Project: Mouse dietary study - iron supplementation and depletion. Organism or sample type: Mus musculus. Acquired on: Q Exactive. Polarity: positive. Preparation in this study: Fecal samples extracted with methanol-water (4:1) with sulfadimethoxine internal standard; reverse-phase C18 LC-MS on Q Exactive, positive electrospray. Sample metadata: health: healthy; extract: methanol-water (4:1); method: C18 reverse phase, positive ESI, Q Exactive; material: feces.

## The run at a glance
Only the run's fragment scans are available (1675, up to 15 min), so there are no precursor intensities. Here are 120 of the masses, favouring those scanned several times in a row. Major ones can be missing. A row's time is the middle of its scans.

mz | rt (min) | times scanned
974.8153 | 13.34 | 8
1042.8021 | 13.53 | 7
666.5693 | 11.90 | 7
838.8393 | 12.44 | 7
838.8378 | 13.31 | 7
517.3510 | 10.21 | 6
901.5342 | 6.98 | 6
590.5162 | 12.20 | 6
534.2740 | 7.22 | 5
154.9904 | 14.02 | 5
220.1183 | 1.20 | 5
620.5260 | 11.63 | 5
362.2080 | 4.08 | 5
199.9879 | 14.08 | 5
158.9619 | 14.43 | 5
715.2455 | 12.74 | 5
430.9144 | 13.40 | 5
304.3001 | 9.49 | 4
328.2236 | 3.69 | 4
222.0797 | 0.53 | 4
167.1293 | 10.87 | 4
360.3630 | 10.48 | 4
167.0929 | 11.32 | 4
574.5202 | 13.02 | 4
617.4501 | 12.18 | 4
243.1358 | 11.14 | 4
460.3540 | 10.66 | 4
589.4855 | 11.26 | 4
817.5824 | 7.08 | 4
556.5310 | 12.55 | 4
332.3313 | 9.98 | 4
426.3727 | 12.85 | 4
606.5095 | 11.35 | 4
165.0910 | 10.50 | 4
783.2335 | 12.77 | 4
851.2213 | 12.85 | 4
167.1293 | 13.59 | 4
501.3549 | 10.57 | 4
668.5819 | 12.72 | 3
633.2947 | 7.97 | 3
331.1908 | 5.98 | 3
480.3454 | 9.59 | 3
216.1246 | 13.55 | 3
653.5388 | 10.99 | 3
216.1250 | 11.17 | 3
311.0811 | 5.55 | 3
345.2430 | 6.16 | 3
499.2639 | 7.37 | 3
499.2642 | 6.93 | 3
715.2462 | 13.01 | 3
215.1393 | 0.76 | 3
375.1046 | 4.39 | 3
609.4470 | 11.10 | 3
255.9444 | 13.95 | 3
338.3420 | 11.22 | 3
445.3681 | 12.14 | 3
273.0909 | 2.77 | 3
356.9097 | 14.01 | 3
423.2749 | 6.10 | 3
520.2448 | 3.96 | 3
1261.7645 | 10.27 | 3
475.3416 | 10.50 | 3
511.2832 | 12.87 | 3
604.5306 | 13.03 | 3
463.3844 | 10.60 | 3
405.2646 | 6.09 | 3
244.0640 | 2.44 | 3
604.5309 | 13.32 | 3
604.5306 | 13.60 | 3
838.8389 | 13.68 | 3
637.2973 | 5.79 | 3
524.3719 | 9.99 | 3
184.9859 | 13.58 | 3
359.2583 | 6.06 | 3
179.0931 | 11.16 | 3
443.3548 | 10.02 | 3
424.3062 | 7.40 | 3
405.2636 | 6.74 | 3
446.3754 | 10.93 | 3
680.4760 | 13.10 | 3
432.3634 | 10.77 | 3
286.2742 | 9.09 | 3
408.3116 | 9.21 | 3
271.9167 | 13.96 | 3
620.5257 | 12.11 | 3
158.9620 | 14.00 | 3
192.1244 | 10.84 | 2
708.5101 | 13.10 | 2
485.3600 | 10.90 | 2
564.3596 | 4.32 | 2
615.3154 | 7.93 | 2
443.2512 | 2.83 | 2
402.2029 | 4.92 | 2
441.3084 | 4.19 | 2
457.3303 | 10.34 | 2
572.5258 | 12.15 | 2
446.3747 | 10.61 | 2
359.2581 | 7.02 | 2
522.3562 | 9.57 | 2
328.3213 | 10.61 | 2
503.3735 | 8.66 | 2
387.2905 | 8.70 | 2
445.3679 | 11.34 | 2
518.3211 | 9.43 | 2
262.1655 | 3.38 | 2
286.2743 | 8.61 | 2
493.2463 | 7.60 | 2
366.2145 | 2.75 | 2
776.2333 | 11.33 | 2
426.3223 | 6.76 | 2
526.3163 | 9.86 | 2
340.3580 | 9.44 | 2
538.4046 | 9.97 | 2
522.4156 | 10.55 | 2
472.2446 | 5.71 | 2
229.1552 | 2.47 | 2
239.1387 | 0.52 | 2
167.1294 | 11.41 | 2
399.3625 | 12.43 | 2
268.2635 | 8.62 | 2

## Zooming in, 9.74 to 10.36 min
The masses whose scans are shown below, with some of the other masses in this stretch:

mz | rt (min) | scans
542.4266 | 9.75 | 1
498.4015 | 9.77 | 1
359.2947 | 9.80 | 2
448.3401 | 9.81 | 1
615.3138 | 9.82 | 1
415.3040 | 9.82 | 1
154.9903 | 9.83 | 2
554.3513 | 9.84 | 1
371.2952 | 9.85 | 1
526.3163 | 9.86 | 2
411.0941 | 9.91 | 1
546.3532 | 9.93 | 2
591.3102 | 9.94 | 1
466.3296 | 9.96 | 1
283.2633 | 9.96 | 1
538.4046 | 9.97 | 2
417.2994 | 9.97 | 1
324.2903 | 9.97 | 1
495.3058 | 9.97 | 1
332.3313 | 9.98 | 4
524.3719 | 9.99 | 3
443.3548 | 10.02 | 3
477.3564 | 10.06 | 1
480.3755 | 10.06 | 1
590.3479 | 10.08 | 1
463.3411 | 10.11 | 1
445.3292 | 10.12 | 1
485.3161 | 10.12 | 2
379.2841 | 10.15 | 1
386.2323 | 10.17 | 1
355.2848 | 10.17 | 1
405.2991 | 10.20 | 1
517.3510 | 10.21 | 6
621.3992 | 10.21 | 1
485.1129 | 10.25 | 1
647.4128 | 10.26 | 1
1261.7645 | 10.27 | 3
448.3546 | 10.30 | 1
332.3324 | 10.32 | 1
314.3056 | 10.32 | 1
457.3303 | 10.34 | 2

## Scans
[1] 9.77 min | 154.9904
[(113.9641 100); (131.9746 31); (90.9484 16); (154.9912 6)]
Likely inorganic or metal-containing ion. Estimated probability 0.80.

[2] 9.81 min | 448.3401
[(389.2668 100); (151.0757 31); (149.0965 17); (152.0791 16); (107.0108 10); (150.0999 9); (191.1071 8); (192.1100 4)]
Losses from the precursor: C3H9N to 389.2668. Small ions: 149.0965 C10H13O+. No formula scored well. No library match.

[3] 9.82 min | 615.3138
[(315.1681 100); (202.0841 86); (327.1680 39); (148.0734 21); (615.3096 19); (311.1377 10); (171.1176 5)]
C33H44N4NaO6+; most likely C33H44N4O6 as [M+Na]+. No structure assigned. Estimated probability 0.97.
Candidates for C33H44N4O6 [M+Na]+, with the chance of each:
- C=CC1=C(C)C(Cc2[nH]c(CC3=C(CCC(=O)O)C(C)C(=CC4NC(=O)C(C)C4CC)N3)c(CCC(=O)O)c2C)NC1=O (14%)
- something else (86%)
Peaks:
- 615.3096 = C33H44N4NaO6+ precursor
- 311.1377 = C16H20N2NaO3+
- 202.0841 = C10H13NNaO2+
- 171.1176 = C13H15+
- 148.0734 = C7H11NNaO+

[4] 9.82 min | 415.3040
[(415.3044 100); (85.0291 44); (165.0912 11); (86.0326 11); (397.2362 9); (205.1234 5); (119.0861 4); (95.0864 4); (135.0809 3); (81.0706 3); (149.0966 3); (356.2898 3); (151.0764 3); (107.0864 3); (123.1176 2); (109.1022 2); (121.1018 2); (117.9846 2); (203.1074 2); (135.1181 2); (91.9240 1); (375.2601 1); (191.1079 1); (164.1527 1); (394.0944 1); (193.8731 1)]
C21H44NaO6+; most likely C21H44O6 as [M+Na]+. No structure assigned. This ion alone may not settle the call. Estimated probability 0.73.
Peaks:
- 415.3044 = C21H44NaO6+ precursor
- 165.0912 = C10H13O2+
- 151.0764 = C9H11O2+
- 149.0966 = C10H13O+
- 135.0809 = C9H11O+
- 123.1176 = C9H15+
- 121.1018 = C9H13+
- 119.0861 = C9H11+
- 109.1022 = C8H13+
- 107.0864 = C8H11+
- 95.0864 = C7H11+
- 85.0291 = C4H5O2+
- 81.0706 = C6H9+

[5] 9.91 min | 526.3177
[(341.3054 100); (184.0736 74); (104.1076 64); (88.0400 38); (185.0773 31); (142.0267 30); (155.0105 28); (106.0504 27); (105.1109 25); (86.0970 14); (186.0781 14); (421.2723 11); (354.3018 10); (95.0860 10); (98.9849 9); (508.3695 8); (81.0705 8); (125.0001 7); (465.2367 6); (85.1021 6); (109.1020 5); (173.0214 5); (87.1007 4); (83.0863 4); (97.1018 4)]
Tentatively the lipid LPS 18:0 (C24H48NO9P, [M+H]+). Estimated probability 0.88.
Peaks:
- 421.2723 = C21H42O6P+
- 354.3018 = C21H40NO3+
- 341.3054 = C21H41O3+
- 184.0736 = C5H15NO4P+
- 173.0214 = C3H10O6P+
- 155.0105 = C3H8O5P+
- 142.0267 = C2H9NO4P+
- 125.0001 = C2H6O4P+
- 109.1020 = C8H13+
- 106.0504 = C3H8NO3+
- 104.1076 = C5H14NO+
- 98.9849 = H4O4P+
- 95.0860 = C7H11+
- 88.0400 = C3H6NO2+
- 86.0970 = C5H12N+
- 85.1021 = C6H13+
- 81.0705 = C6H9+

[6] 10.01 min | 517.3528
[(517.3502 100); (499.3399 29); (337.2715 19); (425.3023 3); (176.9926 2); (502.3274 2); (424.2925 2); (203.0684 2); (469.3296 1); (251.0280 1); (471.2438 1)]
Ion formula probably C29H50NaO6+. Estimated probability 0.76.
Peaks:
- 517.3502 = C29H50NaO6+ precursor
- 499.3399 = C29H48NaO5+
- 425.3023 = C26H42NaO3+
- 337.2715 = C19H38NaO3+
- 203.0684 = C10H12NaO3+

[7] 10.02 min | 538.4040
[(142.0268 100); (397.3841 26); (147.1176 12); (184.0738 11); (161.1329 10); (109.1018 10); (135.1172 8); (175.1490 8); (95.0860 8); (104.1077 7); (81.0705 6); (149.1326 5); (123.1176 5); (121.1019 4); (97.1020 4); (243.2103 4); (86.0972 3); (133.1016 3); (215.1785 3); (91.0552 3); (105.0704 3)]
Composition C31H57NO4P+; not identified further. Estimated probability 1.00. Class: Steroids and steroid derivatives.
Peaks:
- 397.3841 = C29H49+
- 184.0738 = C5H15NO4P+
- 175.1490 = C13H19+
- 161.1329 = C12H17+
- 149.1326 = C11H17+
- 147.1176 = C11H15+
- 142.0268 = C2H9NO4P+
- 135.1172 = C10H15+
- 123.1176 = C9H15+
- 121.1019 = C9H13+
- 109.1018 = C8H13+
- 104.1077 = C5H14NO+
- 95.0860 = C7H11+
- 81.0705 = C6H9+

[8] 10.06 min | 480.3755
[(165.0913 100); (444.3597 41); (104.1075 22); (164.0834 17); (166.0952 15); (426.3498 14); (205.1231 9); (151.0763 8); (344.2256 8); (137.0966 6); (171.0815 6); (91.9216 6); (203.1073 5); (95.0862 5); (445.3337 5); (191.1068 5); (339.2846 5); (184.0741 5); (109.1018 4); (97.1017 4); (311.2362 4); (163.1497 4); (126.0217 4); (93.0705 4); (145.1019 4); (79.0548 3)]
Small ions: 151.0763 C9H11O2+, 137.0966 C9H13O+, 104.1075 C5H14NO+, 95.0862 C7H11+. Commonly read as 104.1075 (choline), though other structures fit. No formula scored well. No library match.

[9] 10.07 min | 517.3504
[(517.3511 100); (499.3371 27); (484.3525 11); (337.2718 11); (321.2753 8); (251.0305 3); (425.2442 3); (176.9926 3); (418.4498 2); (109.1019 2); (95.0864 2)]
Ion formula probably C29H50NaO6+. A better scan would help confirm this.

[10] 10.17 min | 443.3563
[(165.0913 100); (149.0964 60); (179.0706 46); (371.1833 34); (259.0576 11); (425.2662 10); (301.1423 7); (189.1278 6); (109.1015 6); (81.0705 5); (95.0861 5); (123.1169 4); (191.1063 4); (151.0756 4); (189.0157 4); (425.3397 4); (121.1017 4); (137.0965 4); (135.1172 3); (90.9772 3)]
Small ions: 149.0964 C10H13O+, 109.1015 C8H13+, 95.0861 C7H11+, 81.0705 C6H9+. Candidate ion formulas, none certain: C26H51O3S+ 0.17. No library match.

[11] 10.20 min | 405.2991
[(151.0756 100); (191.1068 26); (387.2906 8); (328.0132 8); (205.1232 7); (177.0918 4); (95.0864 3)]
Composition C25H41O4+; not identified further. Estimated probability 1.00.
Peaks:
- 387.2906 = C25H39O3+
- 205.1232 = C13H17O2+
- 191.1068 = C12H15O2+
- 151.0756 = C9H11O2+

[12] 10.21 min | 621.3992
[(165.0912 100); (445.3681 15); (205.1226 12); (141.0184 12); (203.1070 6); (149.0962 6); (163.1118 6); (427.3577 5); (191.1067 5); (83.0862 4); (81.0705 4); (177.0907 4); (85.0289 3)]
Composition C35H57O9+; not identified further. Estimated probability 0.92.
Peaks:
- 445.3681 = C29H49O3+
- 427.3577 = C29H47O2+
- 205.1226 = C13H17O2+
- 203.1070 = C13H15O2+
- 191.1067 = C12H15O2+
- 165.0912 = C10H13O2+
- 163.1118 = C11H15O+
- 149.0962 = C10H13O+
- 141.0184 = C6H5O4+

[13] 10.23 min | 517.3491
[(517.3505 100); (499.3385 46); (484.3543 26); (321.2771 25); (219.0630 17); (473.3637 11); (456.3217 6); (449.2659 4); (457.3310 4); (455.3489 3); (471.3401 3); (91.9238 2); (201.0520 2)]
C29H50NaO6+; most likely C29H50O6 as [M+Na]+. No structure assigned. Estimated probability 0.76.
Peaks:
- 517.3505 = C29H50NaO6+ precursor
- 499.3385 = C29H48NaO5+
- 457.3310 = C27H46NaO4+
- 456.3217 = C27H45NaO4+•
- 455.3489 = C28H48NaO3+
- 321.2771 = C19H38NaO2+
- 219.0630 = C10H12NaO4+
- 201.0520 = C10H10NaO3+

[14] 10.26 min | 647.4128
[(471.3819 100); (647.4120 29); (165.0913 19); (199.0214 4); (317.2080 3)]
C35H60NaO9+; most likely C35H60O9 as [M+Na]+. No structure assigned. Estimated probability 0.97.
Peaks:
- 647.4120 = C35H60NaO9+ precursor
- 471.3819 = C29H52NaO3+
- 165.0913 = C10H13O2+

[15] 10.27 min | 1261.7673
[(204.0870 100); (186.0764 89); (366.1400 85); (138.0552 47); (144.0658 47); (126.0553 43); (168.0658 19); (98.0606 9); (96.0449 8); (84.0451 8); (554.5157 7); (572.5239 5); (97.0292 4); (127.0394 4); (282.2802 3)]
Ion formula probably C60H113N2O25+. This ion alone may not settle the call. Estimated probability 0.75.
Peaks:
- 366.1400 = C14H24NO10+
- 204.0870 = C8H14NO5+
- 186.0764 = C8H12NO4+
- 168.0658 = C8H10NO3+
- 144.0658 = C6H10NO3+
- 138.0552 = C7H8NO2+
- 126.0553 = C6H8NO2+
- 98.0606 = C5H8NO+
- 97.0292 = C5H5O2+
- 96.0449 = C5H6NO+
- 84.0451 = C4H6NO+

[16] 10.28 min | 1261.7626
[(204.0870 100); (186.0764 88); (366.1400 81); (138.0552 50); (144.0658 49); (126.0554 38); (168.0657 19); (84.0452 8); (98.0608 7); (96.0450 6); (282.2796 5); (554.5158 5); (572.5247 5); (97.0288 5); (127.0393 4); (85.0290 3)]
Ion formula probably C60H113N2O25+. This ion alone may not settle the call. Estimated probability 0.74.
Peaks:
- 366.1400 = C14H24NO10+
- 282.2796 = C18H36NO+
- 204.0870 = C8H14NO5+
- 186.0764 = C8H12NO4+
- 168.0657 = C8H10NO3+
- 144.0658 = C6H10NO3+
- 138.0552 = C7H8NO2+
- 126.0554 = C6H8NO2+
- 98.0608 = C5H8NO+
- 97.0288 = C5H5O2+
- 96.0450 = C5H6NO+
- 84.0452 = C4H6NO+

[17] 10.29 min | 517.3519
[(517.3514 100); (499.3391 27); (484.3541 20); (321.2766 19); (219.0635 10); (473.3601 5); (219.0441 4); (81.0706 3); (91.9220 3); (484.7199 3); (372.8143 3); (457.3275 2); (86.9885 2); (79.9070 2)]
C29H50NaO6+; most likely C29H50O6 as [M+Na]+. No structure assigned. Estimated probability 0.74.
Peaks:
- 517.3514 = C29H50NaO6+ precursor
- 499.3391 = C29H48NaO5+
- 473.3601 = C28H50NaO4+
- 457.3275 = C27H46NaO4+
- 321.2766 = C19H38NaO2+
- 219.0635 = C10H12NaO4+
- 81.0706 = C6H9+

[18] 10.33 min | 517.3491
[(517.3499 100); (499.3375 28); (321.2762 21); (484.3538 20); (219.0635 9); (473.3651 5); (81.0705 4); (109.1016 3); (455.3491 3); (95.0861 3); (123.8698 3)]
C29H50NaO6+; most likely C29H50O6 as [M+Na]+. No structure assigned.

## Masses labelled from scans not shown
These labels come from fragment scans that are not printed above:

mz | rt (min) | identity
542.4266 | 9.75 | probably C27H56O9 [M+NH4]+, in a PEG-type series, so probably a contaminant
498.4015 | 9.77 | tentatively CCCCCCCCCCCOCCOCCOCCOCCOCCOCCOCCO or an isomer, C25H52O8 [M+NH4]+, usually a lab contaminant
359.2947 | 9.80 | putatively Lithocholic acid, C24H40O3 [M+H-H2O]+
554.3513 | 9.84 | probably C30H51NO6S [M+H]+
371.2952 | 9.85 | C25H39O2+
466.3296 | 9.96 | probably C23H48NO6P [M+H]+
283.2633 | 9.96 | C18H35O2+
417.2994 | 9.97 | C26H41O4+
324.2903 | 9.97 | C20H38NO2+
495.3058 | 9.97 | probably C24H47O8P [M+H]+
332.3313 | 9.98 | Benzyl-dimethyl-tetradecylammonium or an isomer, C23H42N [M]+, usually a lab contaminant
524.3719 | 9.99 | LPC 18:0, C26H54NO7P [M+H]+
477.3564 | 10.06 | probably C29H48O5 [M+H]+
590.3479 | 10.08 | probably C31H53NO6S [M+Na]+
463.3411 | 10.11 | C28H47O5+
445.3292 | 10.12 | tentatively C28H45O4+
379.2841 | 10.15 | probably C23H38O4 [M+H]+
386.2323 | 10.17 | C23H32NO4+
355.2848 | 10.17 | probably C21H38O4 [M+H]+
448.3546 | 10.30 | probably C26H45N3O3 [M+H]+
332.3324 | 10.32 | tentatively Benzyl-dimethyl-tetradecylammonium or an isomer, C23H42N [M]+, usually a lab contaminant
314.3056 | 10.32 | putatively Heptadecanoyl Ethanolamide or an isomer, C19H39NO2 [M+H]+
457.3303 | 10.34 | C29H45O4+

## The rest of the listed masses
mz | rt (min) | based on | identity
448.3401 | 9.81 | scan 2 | unassigned
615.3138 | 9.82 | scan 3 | probably C33H44N4O6 [M+Na]+
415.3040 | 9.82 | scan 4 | probably C21H44O6 [M+Na]+
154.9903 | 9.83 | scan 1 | probably an inorganic or metal-containing ion
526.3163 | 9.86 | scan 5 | tentatively LPS 18:0, C24H48NO9P [M+H]+
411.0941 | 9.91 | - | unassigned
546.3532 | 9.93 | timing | probably [M+Na]+ of the molecule that gives 524.3719 (LPC 18:0)
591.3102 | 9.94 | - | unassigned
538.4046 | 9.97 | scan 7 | C31H57NO4P+
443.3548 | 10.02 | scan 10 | unassigned
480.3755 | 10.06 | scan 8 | unassigned
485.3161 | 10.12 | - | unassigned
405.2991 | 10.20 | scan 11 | C25H41O4+
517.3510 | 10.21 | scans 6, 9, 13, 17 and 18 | probably C29H50O6 [M+Na]+
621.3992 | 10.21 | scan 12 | C35H57O9+
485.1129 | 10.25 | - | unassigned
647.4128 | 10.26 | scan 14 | probably C35H60O9 [M+Na]+
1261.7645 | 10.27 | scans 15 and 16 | tentatively C60H113N2O25+

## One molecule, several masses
- At 9.99 min, 2 masses probably come from one molecule, LPC 18:0 (C26H54NO7P): 524.3719 [M+H]+ and 546.3532 [M+Na]+.